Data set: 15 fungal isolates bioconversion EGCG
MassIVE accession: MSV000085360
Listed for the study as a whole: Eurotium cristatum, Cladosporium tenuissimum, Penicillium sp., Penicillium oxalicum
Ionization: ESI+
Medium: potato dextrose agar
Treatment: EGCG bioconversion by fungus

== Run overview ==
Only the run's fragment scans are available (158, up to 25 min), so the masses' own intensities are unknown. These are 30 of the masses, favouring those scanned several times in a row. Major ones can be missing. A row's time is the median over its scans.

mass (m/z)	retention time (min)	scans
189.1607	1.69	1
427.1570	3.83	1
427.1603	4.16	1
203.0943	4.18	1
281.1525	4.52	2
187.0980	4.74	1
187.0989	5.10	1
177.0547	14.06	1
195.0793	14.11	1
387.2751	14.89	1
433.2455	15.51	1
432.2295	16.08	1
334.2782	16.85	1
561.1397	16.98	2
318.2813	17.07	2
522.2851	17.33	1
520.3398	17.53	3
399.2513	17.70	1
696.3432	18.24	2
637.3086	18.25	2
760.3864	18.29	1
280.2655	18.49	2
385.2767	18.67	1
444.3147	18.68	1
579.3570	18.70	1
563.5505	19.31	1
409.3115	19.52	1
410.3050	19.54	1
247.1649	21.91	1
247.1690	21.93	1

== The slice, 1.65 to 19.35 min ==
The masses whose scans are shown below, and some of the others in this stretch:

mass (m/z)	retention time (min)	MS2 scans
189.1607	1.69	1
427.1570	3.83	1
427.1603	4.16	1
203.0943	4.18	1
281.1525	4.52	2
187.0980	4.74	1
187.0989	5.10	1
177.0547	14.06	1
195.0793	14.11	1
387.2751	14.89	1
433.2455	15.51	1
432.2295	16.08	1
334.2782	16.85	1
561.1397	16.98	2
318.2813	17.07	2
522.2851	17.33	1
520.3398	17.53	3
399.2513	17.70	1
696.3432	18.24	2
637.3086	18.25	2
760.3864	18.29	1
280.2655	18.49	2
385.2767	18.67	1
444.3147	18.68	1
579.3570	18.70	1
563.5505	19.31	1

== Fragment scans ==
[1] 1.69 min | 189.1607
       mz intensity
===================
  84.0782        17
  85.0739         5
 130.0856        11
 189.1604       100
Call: Ion formula C9H21N2O2+; adduct and structure open.

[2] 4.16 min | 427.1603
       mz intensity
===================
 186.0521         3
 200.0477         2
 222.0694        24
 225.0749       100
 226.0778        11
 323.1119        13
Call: Ranked ion formulas (unconfirmed): C20H27O10+, score 0.49. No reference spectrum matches.

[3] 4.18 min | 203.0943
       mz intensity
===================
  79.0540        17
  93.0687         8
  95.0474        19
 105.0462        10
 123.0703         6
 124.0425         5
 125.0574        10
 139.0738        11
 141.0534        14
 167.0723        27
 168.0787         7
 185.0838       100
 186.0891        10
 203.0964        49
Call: Precursor loses H2O to 185.0838, 2 H2O to 167.0723. Ranked ion formulas (unconfirmed): C10H11N4O+, score 0.19. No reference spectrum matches.

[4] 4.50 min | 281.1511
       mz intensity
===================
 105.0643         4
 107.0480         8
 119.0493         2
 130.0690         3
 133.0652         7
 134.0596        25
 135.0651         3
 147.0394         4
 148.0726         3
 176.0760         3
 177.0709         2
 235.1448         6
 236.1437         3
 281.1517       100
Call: Tentative composition C14H21N2O4+. Likely class: Carboxylic acids and derivatives.
Fragment ions: 107.0480 C7H7O+ (C7H14N2O3 lost); 119.0493 C8H7O+ (C6H14N2O3 lost); 133.0652 C9H9O+ (C5H12N2O3 lost); 134.0596 C8H8NO+ (C6H13NO3 lost); 147.0394 C4H7N2O4+ (C10H14 lost); 235.1448 C13H19N2O2+ (CH2O2 lost); 281.1517 precursor
Possible structures for C14H20N2O4 [M+H]+ (probability): 0.16 CCC(C)C(N=Cc1c(CO)cnc(C)c1O)C(=O)O; 0.03 Val-Tyr, CC(C)C(N)C(=O)NC(Cc1ccc(O)cc1)C(=O)O; 0.81 something else

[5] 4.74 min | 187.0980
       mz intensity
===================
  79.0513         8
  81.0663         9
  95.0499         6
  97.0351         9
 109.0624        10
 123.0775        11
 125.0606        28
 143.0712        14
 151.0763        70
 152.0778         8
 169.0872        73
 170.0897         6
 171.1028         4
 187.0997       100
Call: Precursor loses H2O to 169.0872, 2 H2O to 151.0763. Ranked ion formulas (unconfirmed): C9H15O4+, score 0.86. If right, neutral C9H14O4, [M+H]+. Assuming C9H15O4+: peaks explained: 169.0872 C9H13O3+, 151.0763 C9H11O2+, 143.0712 C7H11O3+, 125.0606 C7H9O2+, 95.0499 C6H7O+. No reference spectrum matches.

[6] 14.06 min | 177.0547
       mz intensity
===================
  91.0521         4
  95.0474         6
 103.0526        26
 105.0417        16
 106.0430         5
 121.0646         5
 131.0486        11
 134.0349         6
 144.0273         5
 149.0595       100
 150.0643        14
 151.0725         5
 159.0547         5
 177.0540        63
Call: Ion C10H9O3+, likely [M+H]+ of C10H8O3; structure open.
Fragment ions: 121.0646 C8H9O+ (C2O2 lost); 131.0486 C9H7O+ (CH2O2 lost); 149.0595 C9H9O2+ (CO lost); 177.0540 precursor

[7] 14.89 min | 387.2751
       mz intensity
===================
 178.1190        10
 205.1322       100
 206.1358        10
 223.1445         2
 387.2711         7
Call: Ion formula C20H36N4NaO2+; adduct and structure open.

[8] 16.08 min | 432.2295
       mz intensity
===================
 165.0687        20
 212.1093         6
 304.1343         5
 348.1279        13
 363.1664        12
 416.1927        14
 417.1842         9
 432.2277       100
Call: Tentative composition C26H30N3O3+.

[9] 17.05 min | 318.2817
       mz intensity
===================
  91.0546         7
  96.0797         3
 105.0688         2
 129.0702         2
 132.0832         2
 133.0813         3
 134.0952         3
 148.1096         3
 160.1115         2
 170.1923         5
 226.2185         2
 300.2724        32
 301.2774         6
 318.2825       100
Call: Ion formula C21H36NO+; adduct and structure open.

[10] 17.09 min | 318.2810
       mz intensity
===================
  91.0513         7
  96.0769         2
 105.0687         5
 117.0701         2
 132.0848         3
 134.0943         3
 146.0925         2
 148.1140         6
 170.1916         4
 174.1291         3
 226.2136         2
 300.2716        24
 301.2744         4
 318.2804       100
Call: Precursor loses H2O to 300.2716. Small ions: 170.1916 C11H24N+. No confident formula. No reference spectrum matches.

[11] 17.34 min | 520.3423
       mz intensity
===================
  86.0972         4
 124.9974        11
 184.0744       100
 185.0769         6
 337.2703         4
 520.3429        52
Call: Probably LPC 18:2, C26H50NO7P, as [M+H]+.

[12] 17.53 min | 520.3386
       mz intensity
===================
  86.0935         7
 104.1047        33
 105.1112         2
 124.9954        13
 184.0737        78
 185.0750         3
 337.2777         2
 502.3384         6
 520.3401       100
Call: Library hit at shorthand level: LPC 18:2 | C26H50NO7P | [M+H]+. Compound class: lysophosphatidylcholine.
Fragment ions: 184.0737 C5H15NO4P+; 520.3401 precursor

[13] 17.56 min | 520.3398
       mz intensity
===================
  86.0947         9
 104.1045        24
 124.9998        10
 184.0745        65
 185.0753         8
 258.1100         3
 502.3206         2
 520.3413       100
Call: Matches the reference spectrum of LPC 18:2: C26H50NO7P, ion [M+H]+. The chain is known only by its carbons and double bonds. Belongs to lysophosphatidylcholine.
Fragment ions: 124.9998 C2H6O4P+; 520.3413 precursor

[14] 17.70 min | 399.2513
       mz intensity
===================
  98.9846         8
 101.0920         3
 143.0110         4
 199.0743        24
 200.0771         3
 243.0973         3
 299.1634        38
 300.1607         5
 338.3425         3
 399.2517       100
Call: Level 2: Tri(butoxyethyl)phosphate | C18H39O7P | [M+H]+ | CCCCOCCOP(=O)(OCCOCCCC)OCCOCCCC Alternative with the same formula: CCCCOC(C)OP(=O)(OC(C)OCCCC)OC(C)OCCCC. (Organic acids and derivatives / Organic phosphoric acids and derivatives).
Fragment ions: 98.9846 H4O4P+; 143.0110 C2H8O5P+; 243.0973 C8H20O6P+ (C10H20O lost); 299.1634 C12H28O6P+ (C6H12O lost); 399.2517 precursor

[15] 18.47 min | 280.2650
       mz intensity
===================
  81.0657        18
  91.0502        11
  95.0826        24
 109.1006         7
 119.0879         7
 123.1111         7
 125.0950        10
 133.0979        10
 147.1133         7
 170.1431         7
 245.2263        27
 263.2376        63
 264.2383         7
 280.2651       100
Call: Tentative composition C18H34NO+. Likely class: Fatty Acyls.
Fragment ions: 109.1006 C8H13+ (C10H21NO lost); 125.0950 C8H13O+ (C10H21N lost); 245.2263 C18H29+ (H2O + NH3 lost); 263.2376 C18H31O+ (NH3 lost); 280.2651 precursor

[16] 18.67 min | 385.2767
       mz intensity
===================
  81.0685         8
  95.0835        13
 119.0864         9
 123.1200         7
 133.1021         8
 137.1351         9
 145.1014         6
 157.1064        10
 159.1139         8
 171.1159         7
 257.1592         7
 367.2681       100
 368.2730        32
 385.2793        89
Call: Precursor loses H2O to 367.2681. Small ions: 133.1021 C10H13+, 119.0864 C9H11+. Ranked ion formulas (unconfirmed): C22H41O3S+, score 0.46. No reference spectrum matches.

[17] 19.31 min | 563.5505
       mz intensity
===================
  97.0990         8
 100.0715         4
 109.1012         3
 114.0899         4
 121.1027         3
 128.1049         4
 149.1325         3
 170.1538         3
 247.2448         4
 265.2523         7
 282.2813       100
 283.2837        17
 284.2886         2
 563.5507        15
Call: Ion formula C36H71N2O2+; adduct and structure open. Likely class: Fatty Acyls.
Fragment ions: 114.0899 C6H12NO+; 247.2448 C18H31+; 265.2523 C18H33O+; 282.2813 C18H36NO+; 563.5507 precursor

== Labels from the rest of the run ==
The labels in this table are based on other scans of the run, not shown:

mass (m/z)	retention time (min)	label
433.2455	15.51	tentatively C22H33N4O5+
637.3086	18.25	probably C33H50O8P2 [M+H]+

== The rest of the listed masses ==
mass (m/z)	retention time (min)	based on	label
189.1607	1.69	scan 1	probably C9H21N2O2+
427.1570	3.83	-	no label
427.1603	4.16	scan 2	no label
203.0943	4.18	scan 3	no label
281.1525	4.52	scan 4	tentatively C14H21N2O4+
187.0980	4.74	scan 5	no label
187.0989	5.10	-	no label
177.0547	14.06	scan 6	probably C10H8O3 [M+H]+
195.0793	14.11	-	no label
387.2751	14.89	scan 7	C20H36N4NaO2+
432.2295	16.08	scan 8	tentatively C26H30N3O3+
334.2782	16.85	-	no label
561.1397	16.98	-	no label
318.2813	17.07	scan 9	probably C21H36NO+
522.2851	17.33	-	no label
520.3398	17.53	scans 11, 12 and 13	likely LPC 18:2, C26H50NO7P [M+H]+
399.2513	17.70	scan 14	putatively Tri(butoxyethyl)phosphate or an isomer, C18H39O7P [M+H]+, usually a lab contaminant
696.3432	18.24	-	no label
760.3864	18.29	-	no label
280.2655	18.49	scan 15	tentatively C18H34NO+
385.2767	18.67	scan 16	no label
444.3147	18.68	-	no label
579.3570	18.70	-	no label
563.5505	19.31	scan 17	C36H71N2O2+